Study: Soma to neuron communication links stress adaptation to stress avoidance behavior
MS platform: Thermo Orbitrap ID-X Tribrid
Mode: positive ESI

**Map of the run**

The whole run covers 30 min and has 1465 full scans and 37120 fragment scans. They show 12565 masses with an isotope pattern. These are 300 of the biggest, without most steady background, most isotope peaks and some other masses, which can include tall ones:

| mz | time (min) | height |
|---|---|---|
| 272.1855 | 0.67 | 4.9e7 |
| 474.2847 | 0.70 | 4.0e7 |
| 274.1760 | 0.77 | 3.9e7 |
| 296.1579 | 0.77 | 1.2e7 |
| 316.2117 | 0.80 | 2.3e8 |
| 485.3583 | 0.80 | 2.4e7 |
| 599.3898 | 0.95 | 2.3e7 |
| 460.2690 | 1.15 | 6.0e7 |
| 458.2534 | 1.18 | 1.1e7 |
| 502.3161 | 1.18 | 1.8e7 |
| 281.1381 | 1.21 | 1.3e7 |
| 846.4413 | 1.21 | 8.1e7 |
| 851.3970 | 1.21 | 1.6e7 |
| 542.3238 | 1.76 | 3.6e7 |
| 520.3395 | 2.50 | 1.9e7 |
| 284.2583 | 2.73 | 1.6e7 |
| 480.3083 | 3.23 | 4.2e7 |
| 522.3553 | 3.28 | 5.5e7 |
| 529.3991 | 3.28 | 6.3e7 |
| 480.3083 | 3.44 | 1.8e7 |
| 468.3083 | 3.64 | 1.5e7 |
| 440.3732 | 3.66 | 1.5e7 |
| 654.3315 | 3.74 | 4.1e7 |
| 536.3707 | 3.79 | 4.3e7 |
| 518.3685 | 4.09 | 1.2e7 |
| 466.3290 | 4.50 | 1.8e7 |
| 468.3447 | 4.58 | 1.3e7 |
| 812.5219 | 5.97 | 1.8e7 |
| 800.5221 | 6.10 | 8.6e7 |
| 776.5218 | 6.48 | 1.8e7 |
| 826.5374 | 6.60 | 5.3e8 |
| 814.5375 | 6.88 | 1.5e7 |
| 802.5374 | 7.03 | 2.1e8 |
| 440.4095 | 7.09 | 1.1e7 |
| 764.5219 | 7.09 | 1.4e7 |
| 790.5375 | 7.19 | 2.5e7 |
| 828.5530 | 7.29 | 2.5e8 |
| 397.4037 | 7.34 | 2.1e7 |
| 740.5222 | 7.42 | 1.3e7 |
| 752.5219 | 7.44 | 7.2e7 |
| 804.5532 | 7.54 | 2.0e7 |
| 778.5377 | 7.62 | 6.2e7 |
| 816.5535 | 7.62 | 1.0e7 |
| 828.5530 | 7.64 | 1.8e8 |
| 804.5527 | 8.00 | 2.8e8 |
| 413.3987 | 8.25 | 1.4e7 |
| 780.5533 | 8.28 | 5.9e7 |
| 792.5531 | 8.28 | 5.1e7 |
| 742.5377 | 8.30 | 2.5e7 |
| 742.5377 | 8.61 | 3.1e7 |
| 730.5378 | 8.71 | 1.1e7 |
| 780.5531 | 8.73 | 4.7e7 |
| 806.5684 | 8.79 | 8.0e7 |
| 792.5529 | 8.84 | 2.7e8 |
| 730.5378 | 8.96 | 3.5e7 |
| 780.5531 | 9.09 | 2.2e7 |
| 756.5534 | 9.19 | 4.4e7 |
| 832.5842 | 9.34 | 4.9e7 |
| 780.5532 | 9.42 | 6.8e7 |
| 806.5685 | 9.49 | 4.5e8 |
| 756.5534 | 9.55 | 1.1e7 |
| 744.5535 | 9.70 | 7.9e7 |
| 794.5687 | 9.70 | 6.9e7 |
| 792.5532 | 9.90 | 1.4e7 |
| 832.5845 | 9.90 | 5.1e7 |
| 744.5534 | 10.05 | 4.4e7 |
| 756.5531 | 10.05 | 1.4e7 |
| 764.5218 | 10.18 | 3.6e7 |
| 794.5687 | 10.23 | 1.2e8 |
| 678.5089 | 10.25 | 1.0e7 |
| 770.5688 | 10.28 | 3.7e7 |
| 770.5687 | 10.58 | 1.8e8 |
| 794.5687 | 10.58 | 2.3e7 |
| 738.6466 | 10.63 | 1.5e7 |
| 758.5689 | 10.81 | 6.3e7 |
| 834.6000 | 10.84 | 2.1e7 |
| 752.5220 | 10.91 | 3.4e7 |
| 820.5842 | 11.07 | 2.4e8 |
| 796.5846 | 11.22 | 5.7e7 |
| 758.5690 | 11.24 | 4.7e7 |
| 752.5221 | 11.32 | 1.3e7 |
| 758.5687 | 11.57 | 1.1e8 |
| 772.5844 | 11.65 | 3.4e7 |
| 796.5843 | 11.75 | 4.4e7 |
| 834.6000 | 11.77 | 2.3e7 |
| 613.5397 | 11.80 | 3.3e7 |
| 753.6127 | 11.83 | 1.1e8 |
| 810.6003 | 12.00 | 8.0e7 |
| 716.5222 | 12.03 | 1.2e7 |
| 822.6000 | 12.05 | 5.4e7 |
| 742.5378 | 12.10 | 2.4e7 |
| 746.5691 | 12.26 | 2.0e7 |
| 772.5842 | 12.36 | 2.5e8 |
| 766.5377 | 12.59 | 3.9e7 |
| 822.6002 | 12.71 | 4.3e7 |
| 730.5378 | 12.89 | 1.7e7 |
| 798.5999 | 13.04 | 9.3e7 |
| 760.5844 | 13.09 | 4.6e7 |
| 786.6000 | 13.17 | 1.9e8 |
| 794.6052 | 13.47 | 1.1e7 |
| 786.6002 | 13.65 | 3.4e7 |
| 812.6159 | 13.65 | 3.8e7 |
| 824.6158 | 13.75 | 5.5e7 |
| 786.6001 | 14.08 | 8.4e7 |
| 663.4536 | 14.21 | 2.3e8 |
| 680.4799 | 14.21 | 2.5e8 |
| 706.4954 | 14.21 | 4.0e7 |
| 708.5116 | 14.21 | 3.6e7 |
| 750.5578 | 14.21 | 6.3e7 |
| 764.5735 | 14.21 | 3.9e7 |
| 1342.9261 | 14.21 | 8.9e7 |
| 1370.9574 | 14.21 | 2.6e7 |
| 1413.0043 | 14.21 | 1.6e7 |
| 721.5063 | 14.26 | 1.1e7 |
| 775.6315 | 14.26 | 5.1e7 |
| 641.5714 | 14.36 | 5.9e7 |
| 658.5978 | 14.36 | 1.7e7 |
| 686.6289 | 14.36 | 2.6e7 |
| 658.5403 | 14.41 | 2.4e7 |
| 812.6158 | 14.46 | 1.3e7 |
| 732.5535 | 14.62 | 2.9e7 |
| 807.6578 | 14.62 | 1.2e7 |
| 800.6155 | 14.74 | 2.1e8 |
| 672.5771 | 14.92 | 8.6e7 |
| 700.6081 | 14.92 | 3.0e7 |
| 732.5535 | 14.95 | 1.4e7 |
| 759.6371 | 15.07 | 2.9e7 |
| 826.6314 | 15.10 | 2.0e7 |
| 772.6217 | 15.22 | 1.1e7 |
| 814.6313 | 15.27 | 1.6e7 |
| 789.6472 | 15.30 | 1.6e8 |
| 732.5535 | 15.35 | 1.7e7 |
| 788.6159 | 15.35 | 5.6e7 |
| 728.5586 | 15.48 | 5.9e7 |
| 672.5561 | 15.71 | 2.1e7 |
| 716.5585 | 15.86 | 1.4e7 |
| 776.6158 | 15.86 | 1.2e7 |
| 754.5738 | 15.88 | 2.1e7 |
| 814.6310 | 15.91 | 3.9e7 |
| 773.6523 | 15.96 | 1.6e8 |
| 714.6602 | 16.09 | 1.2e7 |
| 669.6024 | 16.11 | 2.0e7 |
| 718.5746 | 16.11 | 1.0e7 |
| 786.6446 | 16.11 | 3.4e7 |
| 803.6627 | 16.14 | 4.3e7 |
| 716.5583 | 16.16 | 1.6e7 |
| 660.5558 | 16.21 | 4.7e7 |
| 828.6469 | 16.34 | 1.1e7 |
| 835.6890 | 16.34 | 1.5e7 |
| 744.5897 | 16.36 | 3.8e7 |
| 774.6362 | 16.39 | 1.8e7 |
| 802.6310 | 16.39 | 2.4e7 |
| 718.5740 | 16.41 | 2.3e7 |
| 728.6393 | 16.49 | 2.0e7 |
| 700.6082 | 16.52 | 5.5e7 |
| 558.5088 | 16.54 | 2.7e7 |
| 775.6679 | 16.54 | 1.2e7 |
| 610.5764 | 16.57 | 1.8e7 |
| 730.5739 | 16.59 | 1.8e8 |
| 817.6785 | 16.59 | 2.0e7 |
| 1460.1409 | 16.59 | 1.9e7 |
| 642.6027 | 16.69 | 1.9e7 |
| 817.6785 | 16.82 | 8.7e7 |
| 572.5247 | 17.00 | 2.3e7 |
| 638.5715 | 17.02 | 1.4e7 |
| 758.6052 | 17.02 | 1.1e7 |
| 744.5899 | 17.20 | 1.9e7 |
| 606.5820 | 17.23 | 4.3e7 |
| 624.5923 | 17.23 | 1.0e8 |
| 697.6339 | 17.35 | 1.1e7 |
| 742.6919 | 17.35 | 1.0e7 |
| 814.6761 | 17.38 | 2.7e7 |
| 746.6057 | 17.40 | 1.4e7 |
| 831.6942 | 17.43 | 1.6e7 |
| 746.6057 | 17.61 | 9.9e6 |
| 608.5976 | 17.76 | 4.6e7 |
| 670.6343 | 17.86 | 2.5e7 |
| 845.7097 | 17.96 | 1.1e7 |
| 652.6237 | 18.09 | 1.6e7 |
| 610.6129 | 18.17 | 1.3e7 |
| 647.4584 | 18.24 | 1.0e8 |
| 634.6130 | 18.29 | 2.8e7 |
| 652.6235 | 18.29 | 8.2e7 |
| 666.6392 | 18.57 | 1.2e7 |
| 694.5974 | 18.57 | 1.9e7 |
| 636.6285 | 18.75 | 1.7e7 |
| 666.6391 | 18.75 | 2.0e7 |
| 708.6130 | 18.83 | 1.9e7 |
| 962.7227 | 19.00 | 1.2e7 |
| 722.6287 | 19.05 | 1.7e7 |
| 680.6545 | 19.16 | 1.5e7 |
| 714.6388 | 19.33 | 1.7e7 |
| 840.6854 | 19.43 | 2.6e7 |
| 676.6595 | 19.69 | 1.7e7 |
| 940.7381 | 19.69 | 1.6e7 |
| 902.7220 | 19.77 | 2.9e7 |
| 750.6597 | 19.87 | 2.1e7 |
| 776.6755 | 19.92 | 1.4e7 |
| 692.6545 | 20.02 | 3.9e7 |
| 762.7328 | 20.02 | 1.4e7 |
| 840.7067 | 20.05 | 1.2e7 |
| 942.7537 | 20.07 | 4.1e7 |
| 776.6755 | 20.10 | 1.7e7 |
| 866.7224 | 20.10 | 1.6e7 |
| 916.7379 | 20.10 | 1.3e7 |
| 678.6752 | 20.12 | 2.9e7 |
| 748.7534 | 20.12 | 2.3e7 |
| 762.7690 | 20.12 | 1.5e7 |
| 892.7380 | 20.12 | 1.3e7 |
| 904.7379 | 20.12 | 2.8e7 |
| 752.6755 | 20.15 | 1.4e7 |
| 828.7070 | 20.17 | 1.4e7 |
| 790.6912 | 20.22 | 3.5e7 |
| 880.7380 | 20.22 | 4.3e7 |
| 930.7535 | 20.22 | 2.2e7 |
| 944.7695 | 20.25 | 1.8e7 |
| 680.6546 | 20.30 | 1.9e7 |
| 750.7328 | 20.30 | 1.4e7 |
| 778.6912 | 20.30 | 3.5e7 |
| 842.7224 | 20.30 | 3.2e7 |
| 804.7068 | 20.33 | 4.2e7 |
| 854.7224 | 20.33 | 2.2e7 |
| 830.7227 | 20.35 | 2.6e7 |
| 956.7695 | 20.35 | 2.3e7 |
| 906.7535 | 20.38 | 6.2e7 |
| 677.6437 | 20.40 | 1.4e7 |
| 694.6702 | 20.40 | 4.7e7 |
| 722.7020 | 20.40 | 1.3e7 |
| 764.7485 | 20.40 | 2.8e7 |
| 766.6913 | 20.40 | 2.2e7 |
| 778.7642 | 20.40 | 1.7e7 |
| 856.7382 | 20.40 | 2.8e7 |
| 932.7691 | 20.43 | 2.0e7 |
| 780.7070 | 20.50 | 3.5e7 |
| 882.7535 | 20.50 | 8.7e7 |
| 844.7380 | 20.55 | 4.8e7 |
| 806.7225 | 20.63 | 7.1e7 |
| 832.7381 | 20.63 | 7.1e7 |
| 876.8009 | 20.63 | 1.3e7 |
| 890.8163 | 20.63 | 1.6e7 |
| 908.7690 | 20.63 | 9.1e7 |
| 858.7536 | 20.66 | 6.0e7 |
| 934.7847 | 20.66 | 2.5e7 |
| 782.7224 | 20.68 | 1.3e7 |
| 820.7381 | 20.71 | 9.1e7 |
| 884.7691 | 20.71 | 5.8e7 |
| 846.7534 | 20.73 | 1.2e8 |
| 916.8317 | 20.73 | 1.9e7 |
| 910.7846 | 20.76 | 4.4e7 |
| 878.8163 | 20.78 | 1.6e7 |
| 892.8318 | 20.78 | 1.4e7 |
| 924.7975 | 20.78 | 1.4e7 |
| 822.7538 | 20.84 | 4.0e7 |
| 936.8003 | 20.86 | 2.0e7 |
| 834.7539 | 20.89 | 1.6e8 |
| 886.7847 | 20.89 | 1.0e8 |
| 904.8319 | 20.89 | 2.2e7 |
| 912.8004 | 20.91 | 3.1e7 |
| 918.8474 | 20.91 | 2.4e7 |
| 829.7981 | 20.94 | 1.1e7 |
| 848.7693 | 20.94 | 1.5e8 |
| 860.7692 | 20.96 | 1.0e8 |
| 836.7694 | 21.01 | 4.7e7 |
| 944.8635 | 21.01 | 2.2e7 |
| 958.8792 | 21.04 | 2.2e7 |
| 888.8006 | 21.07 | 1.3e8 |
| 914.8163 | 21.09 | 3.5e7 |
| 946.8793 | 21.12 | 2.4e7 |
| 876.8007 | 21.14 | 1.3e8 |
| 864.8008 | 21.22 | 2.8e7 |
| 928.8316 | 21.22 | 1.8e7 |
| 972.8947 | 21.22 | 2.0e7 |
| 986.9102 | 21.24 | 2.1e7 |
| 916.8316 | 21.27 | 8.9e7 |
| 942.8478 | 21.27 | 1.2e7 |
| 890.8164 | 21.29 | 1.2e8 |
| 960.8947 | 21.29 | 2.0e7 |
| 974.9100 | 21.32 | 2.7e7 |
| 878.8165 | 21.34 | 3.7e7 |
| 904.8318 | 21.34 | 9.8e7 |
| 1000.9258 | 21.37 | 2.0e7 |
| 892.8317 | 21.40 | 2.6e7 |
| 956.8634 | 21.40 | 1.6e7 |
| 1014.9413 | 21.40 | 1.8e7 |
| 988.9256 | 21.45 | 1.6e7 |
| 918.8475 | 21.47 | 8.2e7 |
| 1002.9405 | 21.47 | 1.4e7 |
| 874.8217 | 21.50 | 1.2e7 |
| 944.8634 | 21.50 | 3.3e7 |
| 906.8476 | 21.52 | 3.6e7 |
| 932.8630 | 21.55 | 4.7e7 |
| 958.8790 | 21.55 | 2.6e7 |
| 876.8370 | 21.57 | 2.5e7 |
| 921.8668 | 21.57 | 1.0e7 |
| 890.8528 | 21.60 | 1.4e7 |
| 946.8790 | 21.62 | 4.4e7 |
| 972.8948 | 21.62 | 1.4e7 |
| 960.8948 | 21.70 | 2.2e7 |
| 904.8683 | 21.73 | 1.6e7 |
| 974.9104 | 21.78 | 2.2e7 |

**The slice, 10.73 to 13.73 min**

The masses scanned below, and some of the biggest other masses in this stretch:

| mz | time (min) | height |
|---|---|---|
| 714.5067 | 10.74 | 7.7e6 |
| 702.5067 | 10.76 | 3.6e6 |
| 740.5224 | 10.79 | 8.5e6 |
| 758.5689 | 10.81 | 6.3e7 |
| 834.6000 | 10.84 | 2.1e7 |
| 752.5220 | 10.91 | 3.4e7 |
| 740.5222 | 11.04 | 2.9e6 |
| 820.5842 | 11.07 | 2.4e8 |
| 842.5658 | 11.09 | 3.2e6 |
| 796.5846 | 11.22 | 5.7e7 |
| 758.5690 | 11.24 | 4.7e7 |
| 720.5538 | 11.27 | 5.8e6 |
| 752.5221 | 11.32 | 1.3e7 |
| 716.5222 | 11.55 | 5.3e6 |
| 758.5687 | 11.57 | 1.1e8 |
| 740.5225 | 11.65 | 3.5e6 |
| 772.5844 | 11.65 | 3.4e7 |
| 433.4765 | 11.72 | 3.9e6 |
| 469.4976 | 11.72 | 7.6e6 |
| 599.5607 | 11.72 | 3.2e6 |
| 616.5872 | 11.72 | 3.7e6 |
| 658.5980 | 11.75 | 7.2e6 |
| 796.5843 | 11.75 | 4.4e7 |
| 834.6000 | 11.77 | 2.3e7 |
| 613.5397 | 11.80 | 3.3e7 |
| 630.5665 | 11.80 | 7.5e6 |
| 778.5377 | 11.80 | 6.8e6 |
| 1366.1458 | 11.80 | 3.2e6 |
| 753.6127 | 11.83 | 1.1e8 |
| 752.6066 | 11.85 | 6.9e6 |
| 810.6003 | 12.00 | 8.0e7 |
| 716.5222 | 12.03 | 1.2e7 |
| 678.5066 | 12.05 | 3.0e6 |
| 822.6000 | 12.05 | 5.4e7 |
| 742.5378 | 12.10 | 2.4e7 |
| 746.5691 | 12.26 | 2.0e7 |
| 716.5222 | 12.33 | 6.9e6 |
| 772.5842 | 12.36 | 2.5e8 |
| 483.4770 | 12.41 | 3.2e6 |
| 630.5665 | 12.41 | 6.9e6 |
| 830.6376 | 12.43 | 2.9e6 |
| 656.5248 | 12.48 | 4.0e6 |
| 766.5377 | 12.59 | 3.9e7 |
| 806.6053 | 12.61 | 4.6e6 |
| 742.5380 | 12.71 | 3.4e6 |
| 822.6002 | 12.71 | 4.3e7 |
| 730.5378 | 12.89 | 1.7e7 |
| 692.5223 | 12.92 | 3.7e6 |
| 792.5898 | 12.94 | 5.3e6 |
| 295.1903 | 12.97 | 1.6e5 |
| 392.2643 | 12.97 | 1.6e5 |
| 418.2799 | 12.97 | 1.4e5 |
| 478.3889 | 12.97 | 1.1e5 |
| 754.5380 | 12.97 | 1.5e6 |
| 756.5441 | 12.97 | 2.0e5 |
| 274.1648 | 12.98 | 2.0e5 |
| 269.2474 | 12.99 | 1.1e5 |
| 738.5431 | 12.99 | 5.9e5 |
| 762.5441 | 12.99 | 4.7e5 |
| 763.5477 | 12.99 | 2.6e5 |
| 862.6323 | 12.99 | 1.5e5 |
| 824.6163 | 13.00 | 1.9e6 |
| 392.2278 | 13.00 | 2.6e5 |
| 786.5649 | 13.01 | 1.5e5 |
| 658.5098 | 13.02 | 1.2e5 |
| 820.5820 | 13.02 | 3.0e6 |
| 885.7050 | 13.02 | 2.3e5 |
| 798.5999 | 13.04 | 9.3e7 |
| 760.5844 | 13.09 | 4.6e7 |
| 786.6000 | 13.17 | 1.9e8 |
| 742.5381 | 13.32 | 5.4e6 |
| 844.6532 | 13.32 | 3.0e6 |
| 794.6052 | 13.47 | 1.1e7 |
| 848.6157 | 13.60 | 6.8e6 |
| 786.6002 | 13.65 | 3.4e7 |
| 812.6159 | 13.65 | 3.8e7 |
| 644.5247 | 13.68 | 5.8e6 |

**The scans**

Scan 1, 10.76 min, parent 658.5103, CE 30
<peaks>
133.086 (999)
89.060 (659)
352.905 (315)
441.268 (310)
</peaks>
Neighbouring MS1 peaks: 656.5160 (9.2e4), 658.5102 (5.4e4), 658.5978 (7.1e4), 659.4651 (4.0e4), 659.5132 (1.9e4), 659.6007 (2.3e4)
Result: Ion C33H72NO11+, likely [M+NH4]+ of C33H68O11; structure open. (p = 0.87) Class: Organooxygen compounds. A better scan would help confirm this. The spectrum may be mixed.

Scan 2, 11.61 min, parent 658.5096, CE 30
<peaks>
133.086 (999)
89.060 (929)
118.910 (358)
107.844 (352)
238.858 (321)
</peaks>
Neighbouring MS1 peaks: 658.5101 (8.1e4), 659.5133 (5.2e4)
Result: [M+NH4]+ of C33H68O11; a weak lead is C13-Alcohol-10-ethoxylate, CCCCCCCCCCCCCOCCOCCOCCOCCOCCOCCOCCOCCOCCOCCO or something close to it. (p = 0.51).
Candidates for C33H68O11 [M+NH4]+, with the chance of each:
- C13-Alcohol-10-ethoxylate, CCCCCCCCCCCCCOCCOCCOCCOCCOCCOCCOCCOCCOCCOCCO 0.37
- none of these 0.63

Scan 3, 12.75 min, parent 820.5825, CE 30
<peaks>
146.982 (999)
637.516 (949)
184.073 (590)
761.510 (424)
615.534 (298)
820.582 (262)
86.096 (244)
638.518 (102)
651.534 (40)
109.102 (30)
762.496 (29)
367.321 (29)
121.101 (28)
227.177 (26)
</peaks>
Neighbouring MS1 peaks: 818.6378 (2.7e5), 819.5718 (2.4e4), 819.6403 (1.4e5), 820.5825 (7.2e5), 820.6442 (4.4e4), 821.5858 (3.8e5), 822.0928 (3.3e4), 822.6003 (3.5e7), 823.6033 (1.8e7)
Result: Ion formula probably C45H84NNaO8P+.

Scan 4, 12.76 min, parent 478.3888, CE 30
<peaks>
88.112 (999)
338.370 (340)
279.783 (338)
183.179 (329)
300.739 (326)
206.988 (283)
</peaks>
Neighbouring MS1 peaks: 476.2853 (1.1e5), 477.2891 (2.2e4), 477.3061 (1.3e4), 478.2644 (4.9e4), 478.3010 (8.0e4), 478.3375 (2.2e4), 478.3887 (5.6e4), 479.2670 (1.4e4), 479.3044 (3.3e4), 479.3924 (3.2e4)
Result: Ion formula probably C29H52NO4+. Much of the strong signal is not assigned to this ion. The spectrum may be mixed.

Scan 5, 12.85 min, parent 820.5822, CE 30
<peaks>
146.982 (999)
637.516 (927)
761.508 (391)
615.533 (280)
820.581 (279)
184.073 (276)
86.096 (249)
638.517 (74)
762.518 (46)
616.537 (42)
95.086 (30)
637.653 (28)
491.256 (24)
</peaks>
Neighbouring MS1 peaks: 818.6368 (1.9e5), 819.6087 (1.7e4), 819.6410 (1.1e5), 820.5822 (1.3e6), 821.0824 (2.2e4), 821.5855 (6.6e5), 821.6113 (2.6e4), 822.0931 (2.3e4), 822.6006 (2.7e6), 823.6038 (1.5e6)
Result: Ion formula probably C45H84NNaO8P+.

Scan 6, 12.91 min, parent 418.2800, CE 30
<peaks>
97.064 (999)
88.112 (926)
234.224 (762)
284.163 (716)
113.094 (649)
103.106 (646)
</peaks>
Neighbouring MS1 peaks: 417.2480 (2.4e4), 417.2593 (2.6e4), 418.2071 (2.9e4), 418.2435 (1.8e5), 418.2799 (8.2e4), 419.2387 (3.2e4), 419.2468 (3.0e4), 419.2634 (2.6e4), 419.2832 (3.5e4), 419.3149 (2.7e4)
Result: Ion formula probably C21H40NO7+. Another ion of the same compound would help confirm this. The spectrum may be mixed.

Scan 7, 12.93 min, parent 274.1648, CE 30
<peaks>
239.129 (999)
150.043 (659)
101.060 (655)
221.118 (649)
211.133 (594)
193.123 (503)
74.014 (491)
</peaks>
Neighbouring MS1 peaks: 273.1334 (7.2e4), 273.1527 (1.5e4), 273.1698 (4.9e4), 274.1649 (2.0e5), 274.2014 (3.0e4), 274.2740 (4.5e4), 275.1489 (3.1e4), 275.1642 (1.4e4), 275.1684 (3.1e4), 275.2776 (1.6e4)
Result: Ion formula probably C13H24NO5+. A better scan would help confirm this.

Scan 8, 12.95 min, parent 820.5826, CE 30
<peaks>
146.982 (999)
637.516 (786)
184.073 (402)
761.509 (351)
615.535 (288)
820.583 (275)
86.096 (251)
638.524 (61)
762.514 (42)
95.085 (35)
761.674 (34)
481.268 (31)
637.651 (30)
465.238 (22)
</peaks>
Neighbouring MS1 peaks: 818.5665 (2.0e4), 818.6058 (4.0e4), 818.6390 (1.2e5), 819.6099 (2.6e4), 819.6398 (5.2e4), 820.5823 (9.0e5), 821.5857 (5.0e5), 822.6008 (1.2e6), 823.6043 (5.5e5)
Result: Ion formula probably C45H84NNaO8P+.

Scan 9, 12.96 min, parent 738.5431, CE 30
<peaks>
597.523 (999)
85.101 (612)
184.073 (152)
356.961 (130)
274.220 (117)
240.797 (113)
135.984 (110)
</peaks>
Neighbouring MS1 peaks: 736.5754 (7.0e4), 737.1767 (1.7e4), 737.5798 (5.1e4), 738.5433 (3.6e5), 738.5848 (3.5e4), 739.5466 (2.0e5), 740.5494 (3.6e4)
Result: Losses from the precursor: C2H8NO4P to 597.523. Fragment formulas: 597.523 C40H69O3+, 184.073 C5H15NO4P+, 85.101 C6H13+. Ion formula probably C42H77NO7P+. (p = 0.83) Class: Glycerophospholipids.

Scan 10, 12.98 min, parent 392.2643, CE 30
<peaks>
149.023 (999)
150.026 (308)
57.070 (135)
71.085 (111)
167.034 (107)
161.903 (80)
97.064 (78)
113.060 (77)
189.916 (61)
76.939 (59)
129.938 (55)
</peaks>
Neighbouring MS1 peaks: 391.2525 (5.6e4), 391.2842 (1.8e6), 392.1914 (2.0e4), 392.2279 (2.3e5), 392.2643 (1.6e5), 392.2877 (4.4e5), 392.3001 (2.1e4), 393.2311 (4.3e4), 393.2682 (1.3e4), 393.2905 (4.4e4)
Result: Ion formula probably C19H38NO7+. Another ion of the same compound would help confirm this. (p = 0.62) The spectrum may be mixed.

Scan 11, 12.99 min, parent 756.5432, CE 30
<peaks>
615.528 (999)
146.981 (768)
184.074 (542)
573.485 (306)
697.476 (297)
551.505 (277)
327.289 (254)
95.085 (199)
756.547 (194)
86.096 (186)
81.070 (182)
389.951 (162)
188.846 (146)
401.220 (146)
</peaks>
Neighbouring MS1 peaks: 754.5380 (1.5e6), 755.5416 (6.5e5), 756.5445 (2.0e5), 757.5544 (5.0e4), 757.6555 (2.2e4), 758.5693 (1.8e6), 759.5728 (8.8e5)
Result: Low-mass fragments fit 95.085 C7H11+, 86.096 C5H12N+, 81.070 C6H9+.

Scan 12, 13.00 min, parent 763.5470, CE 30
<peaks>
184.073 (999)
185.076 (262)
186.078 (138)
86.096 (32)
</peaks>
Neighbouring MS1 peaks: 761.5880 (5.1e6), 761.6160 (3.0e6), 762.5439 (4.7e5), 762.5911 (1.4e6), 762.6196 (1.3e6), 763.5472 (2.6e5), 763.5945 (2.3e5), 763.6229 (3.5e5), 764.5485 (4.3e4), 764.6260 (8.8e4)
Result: Ion formula probably C44H77NO7P+. (p = 0.75) Class: Glycerophospholipids. What was isolated is the M+1 isotope of that ion. The spectrum may be mixed.

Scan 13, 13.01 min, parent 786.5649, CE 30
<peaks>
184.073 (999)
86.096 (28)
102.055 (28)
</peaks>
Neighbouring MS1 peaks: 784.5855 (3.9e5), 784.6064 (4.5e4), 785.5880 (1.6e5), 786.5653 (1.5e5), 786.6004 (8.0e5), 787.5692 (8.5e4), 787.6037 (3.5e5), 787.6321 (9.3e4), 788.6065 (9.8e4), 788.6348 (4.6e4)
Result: Ion formula probably C43H81NO9P+. The spectrum may be mixed.

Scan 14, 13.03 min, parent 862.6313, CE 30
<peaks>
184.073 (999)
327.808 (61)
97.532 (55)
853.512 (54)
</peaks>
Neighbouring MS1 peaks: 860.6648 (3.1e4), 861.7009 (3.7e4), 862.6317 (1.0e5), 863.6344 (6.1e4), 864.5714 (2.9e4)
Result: Ion C50H89NO8P+, likely [M+H]+ of C50H88NO8P; structure open. (p = 0.87) Class: Glycerophospholipids.

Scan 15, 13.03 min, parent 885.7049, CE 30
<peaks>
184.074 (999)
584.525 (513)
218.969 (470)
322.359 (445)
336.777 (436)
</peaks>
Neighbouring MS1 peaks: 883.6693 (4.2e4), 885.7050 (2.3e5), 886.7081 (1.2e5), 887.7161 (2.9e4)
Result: Fragment formulas: 584.525 C35H70NO5+, 218.969 C6H4O7P+, 184.074 C5H15NO4P+. Probably PC 42:3, C50H94NO8P, as [M+NH4]+. (p = 0.82)

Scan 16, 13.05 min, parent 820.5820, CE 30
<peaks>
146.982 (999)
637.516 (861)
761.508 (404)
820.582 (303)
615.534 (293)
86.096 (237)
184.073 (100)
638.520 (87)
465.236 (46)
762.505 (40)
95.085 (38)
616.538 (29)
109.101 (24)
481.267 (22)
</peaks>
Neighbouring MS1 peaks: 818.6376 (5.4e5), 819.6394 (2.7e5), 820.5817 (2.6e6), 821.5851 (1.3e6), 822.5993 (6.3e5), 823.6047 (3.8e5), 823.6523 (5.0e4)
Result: Ion formula probably C45H84NNaO8P+.

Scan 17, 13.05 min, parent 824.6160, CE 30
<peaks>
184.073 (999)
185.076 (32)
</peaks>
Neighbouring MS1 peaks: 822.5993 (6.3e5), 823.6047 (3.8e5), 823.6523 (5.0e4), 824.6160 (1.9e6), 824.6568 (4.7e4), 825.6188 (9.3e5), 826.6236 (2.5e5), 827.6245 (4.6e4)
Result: Ion C47H87NO8P+, likely [M+H]+ of C47H86NO8P; structure open. (p = 0.99) Class: Glycerophospholipids.

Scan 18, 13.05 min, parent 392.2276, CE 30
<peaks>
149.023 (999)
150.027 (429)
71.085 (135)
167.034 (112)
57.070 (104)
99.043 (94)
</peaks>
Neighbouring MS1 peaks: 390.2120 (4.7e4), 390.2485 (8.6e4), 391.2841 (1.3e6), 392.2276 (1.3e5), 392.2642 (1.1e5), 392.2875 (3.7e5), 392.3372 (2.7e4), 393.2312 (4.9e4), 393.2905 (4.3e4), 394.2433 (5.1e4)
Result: Ion formula probably C18H34NO8+. The call may need more than this one scan. (p = 0.73) The spectrum may be mixed.

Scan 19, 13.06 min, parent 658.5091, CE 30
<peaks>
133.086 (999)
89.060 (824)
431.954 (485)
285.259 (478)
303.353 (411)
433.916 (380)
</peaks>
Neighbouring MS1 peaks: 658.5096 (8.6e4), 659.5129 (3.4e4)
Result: Fragment formulas: 133.086 C6H13O3+, 89.060 C4H9O2+. Ion formula probably C33H72NO11+. (p = 0.63).
Candidates for C33H68O11 [M+NH4]+, with the chance of each:
- C13-Alcohol-10-ethoxylate, CCCCCCCCCCCCCOCCOCCOCCOCCOCCOCCOCCOCCOCCOCCO 0.20
- none of these 0.80

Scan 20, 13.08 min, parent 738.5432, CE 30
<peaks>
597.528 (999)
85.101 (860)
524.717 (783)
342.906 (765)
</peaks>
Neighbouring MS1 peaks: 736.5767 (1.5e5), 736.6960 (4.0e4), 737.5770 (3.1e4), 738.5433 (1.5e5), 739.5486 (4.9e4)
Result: Ion formula probably C42H77NO7P+. A better scan would help confirm this.

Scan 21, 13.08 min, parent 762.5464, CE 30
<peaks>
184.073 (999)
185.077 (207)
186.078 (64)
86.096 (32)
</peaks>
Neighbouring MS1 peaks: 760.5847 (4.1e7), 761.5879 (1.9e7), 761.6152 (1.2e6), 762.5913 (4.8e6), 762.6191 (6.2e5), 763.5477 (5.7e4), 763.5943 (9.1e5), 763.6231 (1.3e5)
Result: Ion formula probably C44H77NO7P+. (p = 0.78) Class: Glycerophospholipids. The spectrum may be mixed.

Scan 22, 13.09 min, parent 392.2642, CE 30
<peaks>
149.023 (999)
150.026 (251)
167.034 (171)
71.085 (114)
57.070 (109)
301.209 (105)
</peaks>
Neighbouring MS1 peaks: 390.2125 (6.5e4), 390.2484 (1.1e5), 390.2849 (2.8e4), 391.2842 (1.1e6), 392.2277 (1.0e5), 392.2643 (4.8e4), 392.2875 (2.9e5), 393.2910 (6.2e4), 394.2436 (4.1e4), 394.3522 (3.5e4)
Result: Ion formula probably C19H38NO7+. The call may need more than this one scan. (p = 0.70) The spectrum may be mixed.

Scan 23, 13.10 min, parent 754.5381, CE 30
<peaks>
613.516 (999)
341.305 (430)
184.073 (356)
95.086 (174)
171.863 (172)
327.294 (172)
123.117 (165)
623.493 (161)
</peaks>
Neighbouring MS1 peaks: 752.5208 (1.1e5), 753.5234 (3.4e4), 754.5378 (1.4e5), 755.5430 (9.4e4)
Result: Assigned ions: 613.516 C40H69O4+, 341.305 C21H41O3+, 184.073 C5H15NO4P+, 123.117 C9H15+, 95.086 C7H11+. Composition C42H77NO8P+; not identified further. (p = 0.98) Class: Glycerophospholipids.

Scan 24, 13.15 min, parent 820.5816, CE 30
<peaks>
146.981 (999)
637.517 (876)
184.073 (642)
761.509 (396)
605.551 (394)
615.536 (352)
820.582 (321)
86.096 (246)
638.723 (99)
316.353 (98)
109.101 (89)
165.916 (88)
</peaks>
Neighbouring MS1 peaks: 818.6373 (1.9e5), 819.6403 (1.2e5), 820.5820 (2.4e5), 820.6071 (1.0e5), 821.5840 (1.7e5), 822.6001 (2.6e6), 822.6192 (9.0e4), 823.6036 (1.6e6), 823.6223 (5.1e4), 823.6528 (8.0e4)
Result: Ion formula probably C45H84NNaO8P+.

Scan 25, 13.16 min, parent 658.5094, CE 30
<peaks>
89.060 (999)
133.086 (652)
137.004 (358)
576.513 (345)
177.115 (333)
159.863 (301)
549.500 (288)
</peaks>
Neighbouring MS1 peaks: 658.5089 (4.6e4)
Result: Fragments: 133.086 C6H13O3+, 89.060 C4H9O2+. Composition C33H72NO11+; not identified further. (p = 0.97) Class: Organooxygen compounds.

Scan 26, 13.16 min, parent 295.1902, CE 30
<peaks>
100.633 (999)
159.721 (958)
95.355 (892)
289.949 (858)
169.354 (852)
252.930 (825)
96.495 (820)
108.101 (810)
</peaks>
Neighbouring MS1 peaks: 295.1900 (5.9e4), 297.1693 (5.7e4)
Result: Ion formula probably C17H27O4+. Much of the strong signal is not assigned to this ion.

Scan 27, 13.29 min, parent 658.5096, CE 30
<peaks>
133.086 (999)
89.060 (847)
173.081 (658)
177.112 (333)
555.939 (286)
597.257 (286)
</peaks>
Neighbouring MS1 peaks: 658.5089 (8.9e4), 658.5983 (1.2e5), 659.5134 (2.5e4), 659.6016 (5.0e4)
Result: Fragment formulas: 177.112 C8H17O4+, 173.081 C8H13O4+, 133.086 C6H13O3+, 89.060 C4H9O2+. Ion C33H72NO11+, likely [M+NH4]+ of C33H68O11; structure open. (p = 0.73) Class: Organooxygen compounds. The spectrum may be mixed.
Candidates for C33H68O11 [M+NH4]+, with the chance of each:
- C13-Alcohol-10-ethoxylate, CCCCCCCCCCCCCOCCOCCOCCOCCOCCOCCOCCOCCOCCOCCO 0.22
- CCCCCCCCCCCC(C)OCCOCCOCCOCCOCCOCCOCCOCCOCCOCCO 0.20
- CC(C)CCCCCCCCCCOCCOCCOCCOCCOCCOCCOCCOCCOCCOCCO 0.05
- none of these 0.53

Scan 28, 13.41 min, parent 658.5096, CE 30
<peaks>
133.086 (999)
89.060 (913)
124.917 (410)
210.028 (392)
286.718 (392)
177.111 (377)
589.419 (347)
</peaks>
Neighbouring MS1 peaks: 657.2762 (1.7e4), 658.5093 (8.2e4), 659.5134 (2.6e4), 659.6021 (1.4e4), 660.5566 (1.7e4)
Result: Fragment formulas: 177.111 C8H17O4+, 133.086 C6H13O3+, 89.060 C4H9O2+. Ion C33H72NO11+, likely [M+NH4]+ of C33H68O11; structure open. (p = 0.74).
Candidates for C33H68O11 [M+NH4]+, with the chance of each:
- C13-Alcohol-10-ethoxylate, CCCCCCCCCCCCCOCCOCCOCCOCCOCCOCCOCCOCCOCCOCCO 0.20
- none of these 0.80

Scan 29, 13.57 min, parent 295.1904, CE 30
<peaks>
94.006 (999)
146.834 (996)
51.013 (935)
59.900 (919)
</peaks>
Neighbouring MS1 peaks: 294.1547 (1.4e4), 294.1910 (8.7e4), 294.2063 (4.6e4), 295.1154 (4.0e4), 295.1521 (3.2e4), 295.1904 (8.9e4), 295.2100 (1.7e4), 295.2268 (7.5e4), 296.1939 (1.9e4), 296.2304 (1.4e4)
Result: Ion formula probably C17H27O4+. A better scan would help confirm this. Much of the strong signal is not assigned to this ion. The spectrum may be mixed.

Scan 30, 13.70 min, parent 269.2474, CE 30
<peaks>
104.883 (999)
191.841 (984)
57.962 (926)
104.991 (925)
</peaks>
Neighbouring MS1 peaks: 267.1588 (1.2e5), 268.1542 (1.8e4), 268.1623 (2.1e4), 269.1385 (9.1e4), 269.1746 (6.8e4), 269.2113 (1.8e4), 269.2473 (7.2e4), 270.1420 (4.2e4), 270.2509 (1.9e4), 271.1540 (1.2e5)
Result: Ion formula probably C17H33O2+. Much of the strong signal is not assigned to this ion. The spectrum may be mixed.

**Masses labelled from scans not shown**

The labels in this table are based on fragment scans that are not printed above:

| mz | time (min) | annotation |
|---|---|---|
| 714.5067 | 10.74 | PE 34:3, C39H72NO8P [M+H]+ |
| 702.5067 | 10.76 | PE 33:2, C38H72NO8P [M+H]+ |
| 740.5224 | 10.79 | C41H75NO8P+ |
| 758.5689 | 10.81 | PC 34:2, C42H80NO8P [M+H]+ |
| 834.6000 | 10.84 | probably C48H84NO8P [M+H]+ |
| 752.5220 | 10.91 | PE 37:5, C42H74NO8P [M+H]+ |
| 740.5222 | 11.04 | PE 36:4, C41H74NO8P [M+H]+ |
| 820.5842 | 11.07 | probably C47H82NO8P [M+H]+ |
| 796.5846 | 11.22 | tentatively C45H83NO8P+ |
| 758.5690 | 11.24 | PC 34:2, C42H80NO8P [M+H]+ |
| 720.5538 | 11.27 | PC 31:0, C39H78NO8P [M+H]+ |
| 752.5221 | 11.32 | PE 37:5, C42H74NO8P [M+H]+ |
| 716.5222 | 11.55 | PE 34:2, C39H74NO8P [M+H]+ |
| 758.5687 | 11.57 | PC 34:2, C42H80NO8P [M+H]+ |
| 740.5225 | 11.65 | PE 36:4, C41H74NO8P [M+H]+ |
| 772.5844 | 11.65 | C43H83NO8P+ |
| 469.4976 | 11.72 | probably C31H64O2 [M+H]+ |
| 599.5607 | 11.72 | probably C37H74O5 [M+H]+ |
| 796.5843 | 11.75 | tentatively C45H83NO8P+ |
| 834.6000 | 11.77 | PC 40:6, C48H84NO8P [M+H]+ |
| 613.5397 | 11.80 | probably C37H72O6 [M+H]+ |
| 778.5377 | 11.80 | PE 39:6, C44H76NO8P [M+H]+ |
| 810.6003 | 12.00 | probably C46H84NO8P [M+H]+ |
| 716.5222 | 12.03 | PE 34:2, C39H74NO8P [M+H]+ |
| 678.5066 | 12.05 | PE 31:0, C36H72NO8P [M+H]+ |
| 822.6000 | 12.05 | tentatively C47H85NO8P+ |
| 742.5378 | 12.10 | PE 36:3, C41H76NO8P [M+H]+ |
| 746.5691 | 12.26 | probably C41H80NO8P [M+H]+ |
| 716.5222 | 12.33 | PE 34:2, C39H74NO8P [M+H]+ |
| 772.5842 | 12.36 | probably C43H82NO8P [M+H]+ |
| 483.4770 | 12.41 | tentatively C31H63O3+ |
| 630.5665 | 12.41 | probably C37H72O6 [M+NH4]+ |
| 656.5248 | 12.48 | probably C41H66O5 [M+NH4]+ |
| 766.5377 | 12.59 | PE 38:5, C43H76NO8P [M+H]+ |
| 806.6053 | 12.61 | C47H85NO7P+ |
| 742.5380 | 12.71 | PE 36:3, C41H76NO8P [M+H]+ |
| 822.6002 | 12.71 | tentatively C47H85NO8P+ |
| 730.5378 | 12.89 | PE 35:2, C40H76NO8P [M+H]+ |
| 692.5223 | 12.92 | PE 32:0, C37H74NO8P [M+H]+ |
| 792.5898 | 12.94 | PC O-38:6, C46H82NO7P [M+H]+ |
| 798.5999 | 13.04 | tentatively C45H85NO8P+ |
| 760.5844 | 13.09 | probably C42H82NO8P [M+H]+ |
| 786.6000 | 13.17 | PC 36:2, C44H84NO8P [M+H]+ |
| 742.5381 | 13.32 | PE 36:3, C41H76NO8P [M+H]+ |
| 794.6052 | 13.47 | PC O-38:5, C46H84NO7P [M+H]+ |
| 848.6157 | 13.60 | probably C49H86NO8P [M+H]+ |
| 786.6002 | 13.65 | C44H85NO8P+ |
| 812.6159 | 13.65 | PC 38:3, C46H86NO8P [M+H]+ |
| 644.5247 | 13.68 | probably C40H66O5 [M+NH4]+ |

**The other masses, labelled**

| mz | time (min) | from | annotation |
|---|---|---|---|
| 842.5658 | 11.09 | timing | probably [M+Na]+ of the molecule that gives 820.5842 (C47H82NO8P) |
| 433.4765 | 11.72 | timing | probably [M+H-2H2O]+ of the molecule that gives 469.4976 (C31H64O2) |
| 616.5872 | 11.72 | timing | probably [M+NH4]+ of the molecule that gives 599.5607 (C37H74O5) |
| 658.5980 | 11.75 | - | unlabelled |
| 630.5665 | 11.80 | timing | probably [M+NH4]+ of the molecule that gives 613.5397 (C37H72O6) |
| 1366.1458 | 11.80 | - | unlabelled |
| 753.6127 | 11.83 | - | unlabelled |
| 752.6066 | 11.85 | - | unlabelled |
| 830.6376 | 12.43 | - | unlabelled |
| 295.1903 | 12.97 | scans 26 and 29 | tentatively C17H27O4+ (the spectrum may be mixed) |
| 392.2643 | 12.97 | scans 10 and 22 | tentatively C19H38NO7+ (the spectrum may be mixed) |
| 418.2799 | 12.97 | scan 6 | tentatively C21H40NO7+ (the spectrum may be mixed) |
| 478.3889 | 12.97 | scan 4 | tentatively C29H52NO4+ (the spectrum may be mixed) |
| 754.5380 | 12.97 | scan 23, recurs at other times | C42H77NO8P+ (perhaps background, or a peak's tail) |
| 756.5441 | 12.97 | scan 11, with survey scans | probably an isotope peak of 754.5380 |
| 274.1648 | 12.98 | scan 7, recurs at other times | tentatively C13H24NO5+ (perhaps background, or a peak's tail) |
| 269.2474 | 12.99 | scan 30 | tentatively C17H33O2+ (the spectrum may be mixed) |
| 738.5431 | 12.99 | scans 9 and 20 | tentatively C42H77NO7P+ |
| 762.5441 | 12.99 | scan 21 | tentatively C44H77NO7P+ (the spectrum may be mixed) |
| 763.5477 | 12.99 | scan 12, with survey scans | probably an isotope peak of 762.5441 |
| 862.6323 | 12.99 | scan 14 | probably C50H88NO8P [M+H]+ |
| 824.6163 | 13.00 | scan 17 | probably C47H86NO8P [M+H]+ |
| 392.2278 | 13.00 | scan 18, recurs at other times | tentatively C18H34NO8+ (the spectrum may be mixed) (perhaps background, or a peak's tail) |
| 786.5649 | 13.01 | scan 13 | tentatively C43H81NO9P+ (the spectrum may be mixed) |
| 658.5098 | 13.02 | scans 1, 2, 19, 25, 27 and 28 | tentatively C13-Alcohol-10-ethoxylate or an isomer, C33H68O11 [M+NH4]+, usually a lab contaminant |
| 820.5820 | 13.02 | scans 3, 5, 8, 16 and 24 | tentatively C45H84NNaO8P+ |
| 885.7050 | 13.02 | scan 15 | likely PC 42:3, C50H94NO8P [M+NH4]+ |
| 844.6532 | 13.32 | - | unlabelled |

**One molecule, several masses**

- At 11.07 min, 2 masses probably come from one molecule, C47H82NO8P: 820.5842 [M+H]+ and 842.5658 [M+Na]+.
- At 11.72 min, 2 masses probably come from one molecule, C31H64O2: 469.4976 [M+H]+ and 433.4765 [M+H-2H2O]+.
- At 11.72 min, 2 masses probably come from one molecule, C37H74O5: 599.5607 [M+H]+ and 616.5872 [M+NH4]+.
- At 11.80 min, 2 masses probably come from one molecule, C37H72O6: 613.5397 [M+H]+ and 630.5665 [M+NH4]+.